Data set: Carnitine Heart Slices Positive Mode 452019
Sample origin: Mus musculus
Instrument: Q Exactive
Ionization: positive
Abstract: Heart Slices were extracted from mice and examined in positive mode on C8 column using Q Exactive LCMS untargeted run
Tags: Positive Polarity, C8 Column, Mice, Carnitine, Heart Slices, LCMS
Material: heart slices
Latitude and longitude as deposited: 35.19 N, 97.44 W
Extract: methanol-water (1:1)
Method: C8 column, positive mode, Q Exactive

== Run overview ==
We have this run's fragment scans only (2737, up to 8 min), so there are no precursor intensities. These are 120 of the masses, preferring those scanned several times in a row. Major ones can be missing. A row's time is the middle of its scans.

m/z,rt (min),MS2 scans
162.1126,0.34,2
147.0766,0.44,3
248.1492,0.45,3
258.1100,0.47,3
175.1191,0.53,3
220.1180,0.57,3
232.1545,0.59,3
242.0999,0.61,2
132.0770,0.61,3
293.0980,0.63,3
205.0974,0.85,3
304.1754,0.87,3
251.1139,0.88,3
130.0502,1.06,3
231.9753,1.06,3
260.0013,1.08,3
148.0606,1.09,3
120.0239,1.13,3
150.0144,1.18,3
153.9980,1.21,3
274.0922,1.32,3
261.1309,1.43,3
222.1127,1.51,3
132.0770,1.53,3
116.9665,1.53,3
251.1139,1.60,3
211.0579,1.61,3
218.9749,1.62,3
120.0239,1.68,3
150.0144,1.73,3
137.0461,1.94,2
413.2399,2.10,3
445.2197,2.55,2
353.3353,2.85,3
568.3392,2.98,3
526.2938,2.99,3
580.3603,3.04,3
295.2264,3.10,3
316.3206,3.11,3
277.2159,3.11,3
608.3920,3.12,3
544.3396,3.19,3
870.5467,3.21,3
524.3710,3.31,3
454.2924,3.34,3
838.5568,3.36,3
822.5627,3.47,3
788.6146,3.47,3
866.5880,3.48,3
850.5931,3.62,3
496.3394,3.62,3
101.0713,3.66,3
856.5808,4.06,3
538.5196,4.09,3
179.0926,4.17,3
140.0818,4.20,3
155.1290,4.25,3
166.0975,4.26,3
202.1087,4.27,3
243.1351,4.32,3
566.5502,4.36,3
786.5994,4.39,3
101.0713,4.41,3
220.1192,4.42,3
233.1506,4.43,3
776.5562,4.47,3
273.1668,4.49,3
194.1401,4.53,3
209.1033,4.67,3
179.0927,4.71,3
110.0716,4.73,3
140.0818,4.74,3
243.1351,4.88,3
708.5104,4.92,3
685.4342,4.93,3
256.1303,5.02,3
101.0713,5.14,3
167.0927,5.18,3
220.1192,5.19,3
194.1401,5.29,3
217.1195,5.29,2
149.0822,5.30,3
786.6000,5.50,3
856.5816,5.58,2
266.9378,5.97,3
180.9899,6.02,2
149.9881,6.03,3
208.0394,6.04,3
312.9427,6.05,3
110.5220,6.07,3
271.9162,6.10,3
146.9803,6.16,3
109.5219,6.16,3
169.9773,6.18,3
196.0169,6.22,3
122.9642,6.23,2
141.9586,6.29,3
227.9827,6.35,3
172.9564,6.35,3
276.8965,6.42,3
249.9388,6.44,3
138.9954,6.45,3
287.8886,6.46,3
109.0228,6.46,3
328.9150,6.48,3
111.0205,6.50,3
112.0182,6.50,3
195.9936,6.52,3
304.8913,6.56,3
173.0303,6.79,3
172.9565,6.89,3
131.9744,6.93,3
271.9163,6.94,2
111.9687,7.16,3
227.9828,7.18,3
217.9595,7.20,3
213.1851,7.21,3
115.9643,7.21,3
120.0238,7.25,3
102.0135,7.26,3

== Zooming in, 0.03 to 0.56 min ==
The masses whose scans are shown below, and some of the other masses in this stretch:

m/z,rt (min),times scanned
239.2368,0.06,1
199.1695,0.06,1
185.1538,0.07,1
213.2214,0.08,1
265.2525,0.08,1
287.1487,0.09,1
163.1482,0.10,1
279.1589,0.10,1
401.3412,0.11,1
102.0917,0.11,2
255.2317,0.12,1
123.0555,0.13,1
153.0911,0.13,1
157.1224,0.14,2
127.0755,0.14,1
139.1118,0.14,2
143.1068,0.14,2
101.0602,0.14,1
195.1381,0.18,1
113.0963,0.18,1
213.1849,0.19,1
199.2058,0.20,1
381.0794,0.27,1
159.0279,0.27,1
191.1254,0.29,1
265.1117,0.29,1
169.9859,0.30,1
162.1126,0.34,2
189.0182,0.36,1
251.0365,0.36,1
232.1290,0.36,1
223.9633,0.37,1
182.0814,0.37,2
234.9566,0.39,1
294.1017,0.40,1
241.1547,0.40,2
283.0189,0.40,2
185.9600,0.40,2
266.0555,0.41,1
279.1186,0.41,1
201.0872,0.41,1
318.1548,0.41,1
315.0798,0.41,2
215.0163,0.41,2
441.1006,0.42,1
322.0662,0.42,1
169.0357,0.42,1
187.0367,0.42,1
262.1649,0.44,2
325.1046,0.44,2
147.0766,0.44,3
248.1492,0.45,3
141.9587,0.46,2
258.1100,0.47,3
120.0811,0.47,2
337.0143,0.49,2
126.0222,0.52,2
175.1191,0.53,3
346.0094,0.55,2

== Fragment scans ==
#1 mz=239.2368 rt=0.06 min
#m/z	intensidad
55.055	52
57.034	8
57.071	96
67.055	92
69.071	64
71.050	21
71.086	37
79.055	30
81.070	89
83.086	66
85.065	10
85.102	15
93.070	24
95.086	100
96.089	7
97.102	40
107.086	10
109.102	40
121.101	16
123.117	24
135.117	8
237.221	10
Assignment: Composition C16H31O+; not identified further. Class: Fatty Acyls.
Assigned peaks:
  m/z 123.117 C9H15+ (loss of C7H16O)
  m/z 121.101 C9H13+
  m/z 109.102 C8H13+ (loss of C8H18O)
  m/z 107.086 C8H11+
  m/z 97.102 C7H13+ (loss of C9H18O)
  m/z 95.086 C7H11+ (loss of C9H20O)
  m/z 93.070 C7H9+
  m/z 85.102 C6H13+ (loss of C10H18O)
  m/z 85.065 C5H9O+ (loss of C11H22)
  m/z 83.086 C6H11+ (loss of C10H20O)
  m/z 81.070 C6H9+ (loss of C10H22O)
  m/z 79.055 C6H7+
  m/z 71.086 C5H11+ (loss of C11H20O)
  m/z 71.050 C4H7O+ (loss of C12H24)
  m/z 69.071 C5H9+ (loss of C11H22O)
  m/z 67.055 C5H7+ (loss of C11H24O)
  m/z 57.071 C4H9+ (loss of C12H22O)
  m/z 57.034 C3H5O+ (loss of C13H26)
  m/z 55.055 C4H7+ (loss of C12H24O)

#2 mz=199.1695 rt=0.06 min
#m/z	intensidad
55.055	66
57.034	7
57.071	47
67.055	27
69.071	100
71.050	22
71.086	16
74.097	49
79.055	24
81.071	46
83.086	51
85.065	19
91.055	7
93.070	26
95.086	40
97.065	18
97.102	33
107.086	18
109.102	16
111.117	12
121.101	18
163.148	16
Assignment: Composition C12H23O2+; not identified further.
Assigned peaks:
  m/z 163.148 C12H19+ (loss of 2 H2O)
  m/z 121.101 C9H13+
  m/z 111.117 C8H15+ (loss of C4H8O2)
  m/z 109.102 C8H13+ (loss of C4H10O2)
  m/z 107.086 C8H11+
  m/z 97.102 C7H13+ (loss of C5H10O2)
  m/z 97.065 C6H9O+ (loss of C6H14O)
  m/z 95.086 C7H11+ (loss of C5H12O2)
  m/z 93.070 C7H9+
  m/z 91.055 C7H7+
  m/z 85.065 C5H9O+ (loss of C7H14O)
  m/z 83.086 C6H11+ (loss of C6H12O2)
  m/z 81.071 C6H9+ (loss of C6H14O2)
  m/z 79.055 C6H7+
  m/z 71.086 C5H11+ (loss of C7H12O2)
  m/z 71.050 C4H7O+ (loss of C8H16O)
  m/z 69.071 C5H9+ (loss of C7H14O2)
  m/z 67.055 C5H7+ (loss of C7H16O2)
  m/z 57.071 C4H9+ (loss of C8H14O2)
  m/z 57.034 C3H5O+ (loss of C9H18O)
  m/z 55.055 C4H7+ (loss of C8H16O2)

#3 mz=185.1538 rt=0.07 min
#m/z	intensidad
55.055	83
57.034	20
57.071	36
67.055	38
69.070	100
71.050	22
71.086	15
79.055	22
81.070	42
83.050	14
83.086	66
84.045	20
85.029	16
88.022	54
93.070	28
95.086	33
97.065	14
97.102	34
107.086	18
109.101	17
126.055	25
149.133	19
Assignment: Composition C11H21O2+; not identified further.
Assigned peaks:
  m/z 149.133 C11H17+ (loss of 2 H2O)
  m/z 109.101 C8H13+ (loss of C3H8O2)
  m/z 107.086 C8H11+
  m/z 97.102 C7H13+ (loss of C4H8O2)
  m/z 97.065 C6H9O+ (loss of C5H12O)
  m/z 95.086 C7H11+ (loss of C4H10O2)
  m/z 93.070 C7H9+
  m/z 85.029 C4H5O2+ (loss of C7H16)
  m/z 83.086 C6H11+ (loss of C5H10O2)
  m/z 83.050 C5H7O+ (loss of C6H14O)
  m/z 81.070 C6H9+ (loss of C5H12O2)
  m/z 79.055 C6H7+
  m/z 71.086 C5H11+ (loss of C6H10O2)
  m/z 71.050 C4H7O+ (loss of C7H14O)
  m/z 69.070 C5H9+ (loss of C6H12O2)
  m/z 67.055 C5H7+ (loss of C6H14O2)
  m/z 57.071 C4H9+ (loss of C7H12O2)
  m/z 57.034 C3H5O+ (loss of C8H16O)
  m/z 55.055 C4H7+ (loss of C7H14O2)

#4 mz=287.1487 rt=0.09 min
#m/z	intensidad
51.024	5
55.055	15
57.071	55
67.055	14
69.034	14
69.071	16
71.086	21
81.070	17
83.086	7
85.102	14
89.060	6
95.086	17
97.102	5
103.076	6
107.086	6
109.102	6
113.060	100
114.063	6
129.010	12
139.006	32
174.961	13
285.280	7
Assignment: Likely formula C14H22O6 ([M+H]+, ion C14H23O6+).
Assigned peaks:
  m/z 113.060 C6H9O2+ (loss of C8H14O4)
  m/z 109.102 C8H13+ (loss of C6H10O6)
  m/z 107.086 C8H11+ (loss of C6H12O6)
  m/z 103.076 C5H11O2+ (loss of C9H12O4)
  m/z 97.102 C7H13+ (loss of C7H10O6)
  m/z 95.086 C7H11+ (loss of C7H12O6)
  m/z 89.060 C4H9O2+ (loss of C10H14O4)
  m/z 85.102 C6H13+
  m/z 83.086 C6H11+
  m/z 81.070 C6H9+
  m/z 71.086 C5H11+
  m/z 69.071 C5H9+
  m/z 69.034 C4H5O+
  m/z 67.055 C5H7+
  m/z 57.071 C4H9+
  m/z 55.055 C4H7+
  m/z 51.024 C4H3+
Chance of each structure for C14H22O6 [M+H]+:
  C=C(C)C(=O)OCCOCCOCCOC(=O)C(=C)C, p=0.46
  something else, p=0.54

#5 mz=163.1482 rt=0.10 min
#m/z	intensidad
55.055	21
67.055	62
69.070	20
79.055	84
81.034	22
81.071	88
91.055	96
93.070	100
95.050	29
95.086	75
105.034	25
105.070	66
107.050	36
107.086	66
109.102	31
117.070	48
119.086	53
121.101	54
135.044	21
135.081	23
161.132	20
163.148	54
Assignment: Composition C12H19+; not identified further. Possibly formed in the source.
Assigned peaks:
  m/z 163.148 precursor
  m/z 121.101 C9H13+ (loss of C3H6)
  m/z 119.086 C9H11+ (loss of C3H8)
  m/z 109.102 C8H13+ (loss of C4H6)
  m/z 107.086 C8H11+ (loss of C4H8)
  m/z 105.070 C8H9+ (loss of C4H10)
  m/z 95.086 C7H11+ (loss of C5H8)
  m/z 93.070 C7H9+ (loss of C5H10)
  m/z 91.055 C7H7+ (loss of C5H12)
  m/z 81.071 C6H9+ (loss of C6H10)
  m/z 79.055 C6H7+ (loss of C6H12)
  m/z 69.070 C5H9+ (loss of C7H10)
  m/z 67.055 C5H7+ (loss of C7H12)
  m/z 55.055 C4H7+ (loss of C8H12)

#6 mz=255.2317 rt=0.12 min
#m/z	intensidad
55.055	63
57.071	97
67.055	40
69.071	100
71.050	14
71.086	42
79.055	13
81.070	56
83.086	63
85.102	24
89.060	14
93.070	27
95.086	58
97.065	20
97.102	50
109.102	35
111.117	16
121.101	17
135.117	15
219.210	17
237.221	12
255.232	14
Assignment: Composition C16H31O2+; not identified further. Class: Fatty Acyls.
Assigned peaks:
  m/z 255.232 precursor
  m/z 237.221 C16H29O+ (loss of H2O)
  m/z 135.117 C10H15+
  m/z 121.101 C9H13+
  m/z 111.117 C8H15+ (loss of C8H16O2)
  m/z 109.102 C8H13+ (loss of C8H18O2)
  m/z 97.102 C7H13+ (loss of C9H18O2)
  m/z 97.065 C6H9O+ (loss of C10H22O)
  m/z 95.086 C7H11+ (loss of C9H20O2)
  m/z 93.070 C7H9+
  m/z 85.102 C6H13+ (loss of C10H18O2)
  m/z 83.086 C6H11+ (loss of C10H20O2)
  m/z 81.070 C6H9+ (loss of C10H22O2)
  m/z 79.055 C6H7+
  m/z 71.086 C5H11+ (loss of C11H20O2)
  m/z 71.050 C4H7O+ (loss of C12H24O)
  m/z 69.071 C5H9+ (loss of C11H22O2)
  m/z 67.055 C5H7+ (loss of C11H24O2)
  m/z 57.071 C4H9+ (loss of C12H22O2)
  m/z 55.055 C4H7+

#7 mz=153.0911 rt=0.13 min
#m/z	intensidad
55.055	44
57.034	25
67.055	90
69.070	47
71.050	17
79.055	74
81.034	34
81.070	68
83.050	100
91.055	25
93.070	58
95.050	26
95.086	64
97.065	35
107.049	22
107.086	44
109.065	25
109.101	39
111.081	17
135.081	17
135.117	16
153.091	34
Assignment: Composition C9H13O2+; not identified further.
Assigned peaks:
  m/z 153.091 precursor
  m/z 135.081 C9H11O+ (loss of H2O)
  m/z 111.081 C7H11O+ (loss of C2H2O)
  m/z 109.101 C8H13+ (loss of CO2)
  m/z 109.065 C7H9O+ (loss of C2H4O)
  m/z 107.086 C8H11+ (loss of CH2O2)
  m/z 107.049 C7H7O+ (loss of C2H6O)
  m/z 97.065 C6H9O+ (loss of C3H4O)
  m/z 95.086 C7H11+ (loss of C2H2O2)
  m/z 95.050 C6H7O+ (loss of C3H6O)
  m/z 93.070 C7H9+ (loss of C2H4O2)
  m/z 91.055 C7H7+ (loss of C2H6O2)
  m/z 83.050 C5H7O+ (loss of C4H6O)
  m/z 81.070 C6H9+ (loss of C3H4O2)
  m/z 81.034 C5H5O+ (loss of C4H8O)
  m/z 79.055 C6H7+ (loss of C3H6O2)
  m/z 71.050 C4H7O+ (loss of C5H6O)
  m/z 69.070 C5H9+ (loss of C4H4O2)
  m/z 67.055 C5H7+ (loss of C4H6O2)
  m/z 57.034 C3H5O+ (loss of C6H8O)
  m/z 55.055 C4H7+ (loss of C5H6O2)

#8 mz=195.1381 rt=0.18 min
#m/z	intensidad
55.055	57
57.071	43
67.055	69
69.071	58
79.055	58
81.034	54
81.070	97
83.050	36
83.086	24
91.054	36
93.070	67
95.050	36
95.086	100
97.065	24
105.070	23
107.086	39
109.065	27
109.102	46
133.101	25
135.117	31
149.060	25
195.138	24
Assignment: Composition C12H19O2+; not identified further.
Assigned peaks:
  m/z 195.138 precursor
  m/z 135.117 C10H15+ (loss of C2H4O2)
  m/z 133.101 C10H13+ (loss of C2H6O2)
  m/z 109.102 C8H13+ (loss of C4H6O2)
  m/z 109.065 C7H9O+ (loss of C5H10O)
  m/z 107.086 C8H11+ (loss of C4H8O2)
  m/z 105.070 C8H9+ (loss of C4H10O2)
  m/z 97.065 C6H9O+ (loss of C6H10O)
  m/z 95.086 C7H11+ (loss of C5H8O2)
  m/z 95.050 C6H7O+ (loss of C6H12O)
  m/z 93.070 C7H9+ (loss of C5H10O2)
  m/z 91.054 C7H7+ (loss of C5H12O2)
  m/z 83.086 C6H11+ (loss of C6H8O2)
  m/z 83.050 C5H7O+ (loss of C7H12O)
  m/z 81.070 C6H9+ (loss of C6H10O2)
  m/z 81.034 C5H5O+ (loss of C7H14O)
  m/z 79.055 C6H7+ (loss of C6H12O2)
  m/z 69.071 C5H9+ (loss of C7H10O2)
  m/z 67.055 C5H7+ (loss of C7H12O2)
  m/z 57.071 C4H9+ (loss of C8H10O2)
  m/z 55.055 C4H7+ (loss of C8H12O2)

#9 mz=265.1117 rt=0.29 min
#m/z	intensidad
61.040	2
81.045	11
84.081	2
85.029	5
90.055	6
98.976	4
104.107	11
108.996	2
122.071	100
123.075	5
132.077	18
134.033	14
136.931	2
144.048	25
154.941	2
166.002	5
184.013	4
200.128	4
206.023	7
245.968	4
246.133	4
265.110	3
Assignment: Composition C12H17N4OS+; not identified further. Class: Diazines.
Assigned peaks:
  m/z 265.110 precursor
  m/z 144.048 C6H10NOS+ (loss of C6H7N3)
  m/z 122.071 C6H8N3+ (loss of C6H9NOS)
  m/z 81.045 C4H5N2+ (loss of C8H12N2OS)

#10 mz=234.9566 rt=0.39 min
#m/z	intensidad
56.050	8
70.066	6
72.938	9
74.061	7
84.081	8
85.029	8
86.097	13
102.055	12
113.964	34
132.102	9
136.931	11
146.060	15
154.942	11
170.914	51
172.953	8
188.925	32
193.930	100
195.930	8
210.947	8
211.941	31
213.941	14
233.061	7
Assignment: Reads as inorganic or metal-containing ion.

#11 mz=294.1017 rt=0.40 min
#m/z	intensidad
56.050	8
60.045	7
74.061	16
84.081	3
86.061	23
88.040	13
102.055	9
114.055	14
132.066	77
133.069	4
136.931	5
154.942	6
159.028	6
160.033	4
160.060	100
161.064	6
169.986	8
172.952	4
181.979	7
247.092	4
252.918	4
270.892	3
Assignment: Low-mass fragments fit 132.066 C5H10NO3+, 114.055 C5H8NO2+, 102.055 C4H8NO2+, 88.040 C3H6NO2+, 86.061 C4H8NO+, 74.061 C3H8NO+, 60.045 C2H6NO+, 56.050 C3H6N+.

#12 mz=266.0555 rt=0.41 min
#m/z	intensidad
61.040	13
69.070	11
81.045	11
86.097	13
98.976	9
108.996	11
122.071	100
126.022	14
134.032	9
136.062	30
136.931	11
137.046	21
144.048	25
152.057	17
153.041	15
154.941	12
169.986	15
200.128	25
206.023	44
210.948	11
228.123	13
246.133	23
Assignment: Low-mass fragments fit 122.071 C6H8N3+, 86.097 C5H12N+, 81.045 C4H5N2+.

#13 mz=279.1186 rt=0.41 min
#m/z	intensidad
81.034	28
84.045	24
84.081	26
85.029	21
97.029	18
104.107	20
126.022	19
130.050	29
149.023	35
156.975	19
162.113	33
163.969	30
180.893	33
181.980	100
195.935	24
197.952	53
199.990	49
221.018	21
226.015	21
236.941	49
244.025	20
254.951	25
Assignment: Low-mass fragments fit 130.050 C5H8NO3+, 104.107 C5H14NO+, 97.029 C5H5O2+, 85.029 C4H5O2+, 84.081 C5H10N+, 84.045 C4H6NO+, 81.034 C5H5O+.

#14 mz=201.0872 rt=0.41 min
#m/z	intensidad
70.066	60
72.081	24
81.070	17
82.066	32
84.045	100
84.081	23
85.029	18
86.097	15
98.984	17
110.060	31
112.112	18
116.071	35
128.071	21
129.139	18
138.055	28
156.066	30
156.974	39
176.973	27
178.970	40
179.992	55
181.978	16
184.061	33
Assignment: Ion formula probably C8H13N2O4+. This spectrum alone may not be enough to confirm it.
Assigned peaks:
  m/z 184.061 C8H10NO4+ (loss of NH3)
  m/z 156.066 C7H10NO3+ (loss of CH3NO)
  m/z 138.055 C7H8NO2+ (loss of CH5NO2)
  m/z 128.071 C6H10NO2+ (loss of C2H3NO2)
  m/z 116.071 C5H10NO2+ (loss of C3H3NO2)
  m/z 110.060 C6H8NO+ (loss of C2H5NO3)
  m/z 86.097 C5H12N+ (loss of C3HNO4)
  m/z 85.029 C4H5O2+ (loss of C4H8N2O2)
  m/z 84.081 C5H10N+ (loss of C3H3NO4)
  m/z 84.045 C4H6NO+ (loss of C4H7NO3)
  m/z 82.066 C5H8N+ (loss of C3H5NO4)
  m/z 81.070 C6H9+ (loss of C2H4N2O4)
  m/z 72.081 C4H10N+ (loss of C4H3NO4)
  m/z 70.066 C4H8N+ (loss of C4H5NO4)

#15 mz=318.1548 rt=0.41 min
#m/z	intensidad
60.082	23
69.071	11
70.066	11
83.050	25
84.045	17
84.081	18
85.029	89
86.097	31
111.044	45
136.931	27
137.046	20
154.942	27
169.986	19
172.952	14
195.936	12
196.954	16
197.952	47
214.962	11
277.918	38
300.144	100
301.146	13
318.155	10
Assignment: Ion formula probably C14H24NO7+.
Assigned peaks:
  m/z 318.155 precursor
  m/z 300.144 C14H22NO6+ (loss of H2O)
  m/z 111.044 C6H7O2+
  m/z 86.097 C5H12N+
  m/z 85.029 C4H5O2+
  m/z 84.081 C5H10N+
  m/z 84.045 C4H6NO+
  m/z 83.050 C5H7O+
  m/z 70.066 C4H8N+
  m/z 69.071 C5H9+
  m/z 60.082 C3H10N+

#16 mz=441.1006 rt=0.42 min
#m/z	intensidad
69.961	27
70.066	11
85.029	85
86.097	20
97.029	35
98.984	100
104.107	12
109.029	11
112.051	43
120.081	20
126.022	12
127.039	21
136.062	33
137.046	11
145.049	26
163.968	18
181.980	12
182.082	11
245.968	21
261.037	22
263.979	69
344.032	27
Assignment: Low-mass fragments fit 137.046 C5H5N4O+, 127.039 C6H7O3+, 120.081 C8H10N+, 112.051 C4H6N3O+, 109.029 C6H5O2+, 104.107 C5H14NO+, 97.029 C5H5O2+, 86.097 C5H12N+, 85.029 C4H5O2+, 70.066 C4H8N+. Formula candidates: C13H22N4O11P+, score 0.16.

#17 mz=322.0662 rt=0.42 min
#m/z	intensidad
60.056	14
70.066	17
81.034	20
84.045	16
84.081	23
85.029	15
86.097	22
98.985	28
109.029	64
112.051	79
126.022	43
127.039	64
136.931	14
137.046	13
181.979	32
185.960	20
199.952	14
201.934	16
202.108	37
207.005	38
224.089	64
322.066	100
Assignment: Likely formula C9H18NO8P ([M+Na]+, ion C9H18NNaO8P+). This scan alone may not settle the call.
Assigned peaks:
  m/z 322.066 precursor
  m/z 224.089 C9H15NNaO4+ (loss of H3PO4)
  m/z 207.005 C6H8O6P+
  m/z 137.046 C4H9O5+ (loss of C5H9NNaO3P)
  m/z 127.039 C6H7O3+
  m/z 109.029 C6H5O2+
  m/z 86.097 C5H12N+
  m/z 85.029 C4H5O2+
  m/z 84.081 C5H10N+
  m/z 84.045 C4H6NO+
  m/z 81.034 C5H5O+
  m/z 70.066 C4H8N+
Chance of each structure for C9H18NO8P [M+Na]+:
  Phosphopantothenic acid, CC(C)(COP(=O)(O)O)C(O)C(=O)NCCC(=O)O, p=0.30
  O=C(O)C1CCCN1CC(O)C(O)COP(=O)(O)O, p=0.04
  CC(C)(CO)C(O)C(=O)NCCC(=O)OP(=O)(O)O, p=0.03
  something else, p=0.63

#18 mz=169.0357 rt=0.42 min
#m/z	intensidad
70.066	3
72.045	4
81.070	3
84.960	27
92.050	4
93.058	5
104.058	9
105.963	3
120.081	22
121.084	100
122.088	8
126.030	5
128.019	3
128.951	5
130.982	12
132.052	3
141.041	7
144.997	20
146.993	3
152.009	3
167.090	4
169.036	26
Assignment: Ion formula probably C5H5N4O3+. This scan alone may not settle the call. Some main peaks are unassigned, so the spectrum may be mixed.

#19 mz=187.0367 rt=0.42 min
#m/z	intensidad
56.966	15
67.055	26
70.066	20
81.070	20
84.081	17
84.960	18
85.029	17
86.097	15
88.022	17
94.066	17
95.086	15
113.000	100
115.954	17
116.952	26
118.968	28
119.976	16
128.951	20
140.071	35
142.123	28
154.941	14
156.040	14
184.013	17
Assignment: Low-mass fragments fit 85.029 C4H5O2+, 70.066 C4H8N+, 67.055 C5H7+.

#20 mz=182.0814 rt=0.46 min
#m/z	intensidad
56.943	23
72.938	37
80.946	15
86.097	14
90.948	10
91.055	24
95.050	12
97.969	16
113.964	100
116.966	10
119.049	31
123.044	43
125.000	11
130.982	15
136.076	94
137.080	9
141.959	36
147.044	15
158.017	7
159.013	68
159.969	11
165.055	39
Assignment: Composition C9H12NO3+; not identified further. Some main peaks are unassigned, so the spectrum may be mixed.

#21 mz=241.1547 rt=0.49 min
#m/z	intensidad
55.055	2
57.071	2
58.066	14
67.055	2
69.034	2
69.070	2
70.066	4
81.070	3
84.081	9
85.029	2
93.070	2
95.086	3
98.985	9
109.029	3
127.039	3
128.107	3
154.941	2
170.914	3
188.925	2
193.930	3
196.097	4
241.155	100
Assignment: Ion formula probably C12H21N2O3+. This scan alone may not settle the call.
Assigned peaks:
  m/z 241.155 precursor
  m/z 196.097 C10H14NO3+ (loss of C2H7N)
  m/z 128.107 C7H14NO+ (loss of C5H7NO2)
  m/z 127.039 C6H7O3+ (loss of C6H14N2)
  m/z 109.029 C6H5O2+ (loss of C6H16N2O)
  m/z 95.086 C7H11+ (loss of C5H10N2O3)
  m/z 93.070 C7H9+ (loss of C5H12N2O3)
  m/z 85.029 C4H5O2+ (loss of C8H16N2O)
  m/z 84.081 C5H10N+ (loss of C7H11NO3)
  m/z 81.070 C6H9+ (loss of C6H12N2O3)
  m/z 70.066 C4H8N+ (loss of C8H13NO3)
  m/z 69.070 C5H9+ (loss of C7H12N2O3)
  m/z 69.034 C4H5O+ (loss of C8H16N2O2)
  m/z 67.055 C5H7+ (loss of C7H14N2O3)
  m/z 58.066 C3H8N+ (loss of C9H13NO3)
  m/z 57.071 C4H9+ (loss of C8H12N2O3)
  m/z 55.055 C4H7+ (loss of C8H14N2O3)

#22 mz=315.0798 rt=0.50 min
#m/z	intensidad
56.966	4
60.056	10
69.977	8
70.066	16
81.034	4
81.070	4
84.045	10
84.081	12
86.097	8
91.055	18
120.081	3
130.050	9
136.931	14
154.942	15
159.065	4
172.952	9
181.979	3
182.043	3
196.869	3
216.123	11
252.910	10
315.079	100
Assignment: [M+Na]+ of C10H16N2O8; best candidate, uncertain: EDTA, O=C(O)CN(CCN(CC(=O)O)CC(=O)O)CC(=O)O. This scan alone may not settle the call.
Assigned peaks:
  m/z 315.079 precursor
  m/z 182.043 C6H9NNaO4+ (loss of C4H7NO4)
  m/z 159.065 C7H11O4+ (loss of C3H5N2NaO4)
  m/z 130.050 C5H8NO3+ (loss of C5H8NNaO5)
  m/z 120.081 C8H10N+ (loss of C2H6NNaO8)
  m/z 91.055 C7H7+
  m/z 86.097 C5H12N+
  m/z 84.081 C5H10N+
  m/z 84.045 C4H6NO+
  m/z 81.070 C6H9+
  m/z 81.034 C5H5O+
  m/z 70.066 C4H8N+
Chance of each structure for C10H16N2O8 [M+Na]+:
  EDTA, O=C(O)CN(CCN(CC(=O)O)CC(=O)O)CC(=O)O, p=0.66
  something else, p=0.34

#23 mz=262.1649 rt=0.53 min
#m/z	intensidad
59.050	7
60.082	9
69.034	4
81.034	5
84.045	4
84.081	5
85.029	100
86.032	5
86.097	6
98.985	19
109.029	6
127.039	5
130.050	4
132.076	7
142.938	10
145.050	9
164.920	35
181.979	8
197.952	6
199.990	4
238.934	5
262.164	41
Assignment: Fragments are those of a acylcarnitine. Mass fits CAR 5:0;O, C12H23NO5, as [M+H]+. The places of the oxygens and of any double bond are not determined.
Assigned peaks:
  m/z 262.164 precursor
  m/z 145.050 C6H9O4+ (loss of C6H15NO)
  m/z 130.050 C5H8NO3+ (loss of C7H16O2)
  m/z 127.039 C6H7O3+
  m/z 109.029 C6H5O2+
  m/z 86.097 C5H12N+ (loss of C7H12O5)
  m/z 85.029 C4H5O2+ (loss of C8H19NO3)
  m/z 84.081 C5H10N+ (loss of C7H14O5)
  m/z 84.045 C4H6NO+ (loss of C8H18O4)
  m/z 81.034 C5H5O+
  m/z 69.034 C4H5O+ (loss of C8H19NO4)
  m/z 60.082 C3H10N+
  m/z 59.050 C3H7O+

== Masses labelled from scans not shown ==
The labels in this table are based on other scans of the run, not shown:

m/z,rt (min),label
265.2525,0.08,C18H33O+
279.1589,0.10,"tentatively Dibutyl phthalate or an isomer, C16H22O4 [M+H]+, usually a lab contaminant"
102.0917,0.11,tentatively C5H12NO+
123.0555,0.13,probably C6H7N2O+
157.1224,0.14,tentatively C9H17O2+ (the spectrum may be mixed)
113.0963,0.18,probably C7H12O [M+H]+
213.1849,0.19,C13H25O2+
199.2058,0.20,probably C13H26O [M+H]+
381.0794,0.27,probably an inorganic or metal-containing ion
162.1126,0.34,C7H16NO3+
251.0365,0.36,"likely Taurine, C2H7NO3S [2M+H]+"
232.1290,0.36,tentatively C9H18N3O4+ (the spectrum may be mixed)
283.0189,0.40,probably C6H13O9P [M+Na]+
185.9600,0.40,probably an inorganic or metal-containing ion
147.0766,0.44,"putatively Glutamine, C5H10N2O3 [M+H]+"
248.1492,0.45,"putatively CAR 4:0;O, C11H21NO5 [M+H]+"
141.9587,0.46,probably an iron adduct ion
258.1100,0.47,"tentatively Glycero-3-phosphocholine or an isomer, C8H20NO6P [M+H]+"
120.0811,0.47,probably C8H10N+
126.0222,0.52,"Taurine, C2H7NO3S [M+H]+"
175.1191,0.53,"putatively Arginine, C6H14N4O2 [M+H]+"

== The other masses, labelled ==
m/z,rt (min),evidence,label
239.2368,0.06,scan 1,C16H31O+
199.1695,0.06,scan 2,C12H23O2+
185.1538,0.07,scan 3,C11H21O2+
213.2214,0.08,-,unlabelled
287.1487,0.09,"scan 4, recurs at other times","probably C14H22O6 [M+H]+ (perhaps background, or a peak's tail)"
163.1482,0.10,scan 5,C12H19+
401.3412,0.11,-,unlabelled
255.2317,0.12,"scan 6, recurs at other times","C16H31O2+ (perhaps background, or a peak's tail)"
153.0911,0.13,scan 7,C9H13O2+
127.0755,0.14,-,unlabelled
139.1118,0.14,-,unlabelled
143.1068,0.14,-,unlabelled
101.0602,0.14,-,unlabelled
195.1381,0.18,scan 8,C12H19O2+
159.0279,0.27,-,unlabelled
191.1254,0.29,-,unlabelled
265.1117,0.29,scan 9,C12H17N4OS+
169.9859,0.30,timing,probably [M+2Na-H]+ of the molecule that gives 251.0365 (likely Taurine)
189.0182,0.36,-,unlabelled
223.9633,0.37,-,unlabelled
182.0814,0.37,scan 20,probably C9H12NO3+ (the spectrum may be mixed)
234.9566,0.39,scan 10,probably an inorganic or metal-containing ion
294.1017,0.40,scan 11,unlabelled
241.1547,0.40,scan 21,tentatively C12H21N2O3+
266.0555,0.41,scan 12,unlabelled
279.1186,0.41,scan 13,unlabelled
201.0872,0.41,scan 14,tentatively C8H13N2O4+
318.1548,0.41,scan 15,tentatively C14H24NO7+
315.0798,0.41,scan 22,"tentatively EDTA, C10H16N2O8 [M+Na]+, usually a lab contaminant"
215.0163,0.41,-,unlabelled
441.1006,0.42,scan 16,unlabelled
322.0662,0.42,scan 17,probably C9H18NO8P [M+Na]+
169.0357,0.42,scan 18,tentatively C5H5N4O3+ (the spectrum may be mixed)
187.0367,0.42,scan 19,unlabelled
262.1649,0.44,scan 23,"CAR 5:0;O, C12H23NO5 [M+H]+"
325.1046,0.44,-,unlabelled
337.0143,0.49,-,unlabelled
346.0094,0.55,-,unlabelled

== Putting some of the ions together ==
- At 0.36 min, 2 masses probably come from one molecule, likely Taurine (C2H7NO3S): 251.0365 [2M+H]+ and 169.9859 [M+2Na-H]+.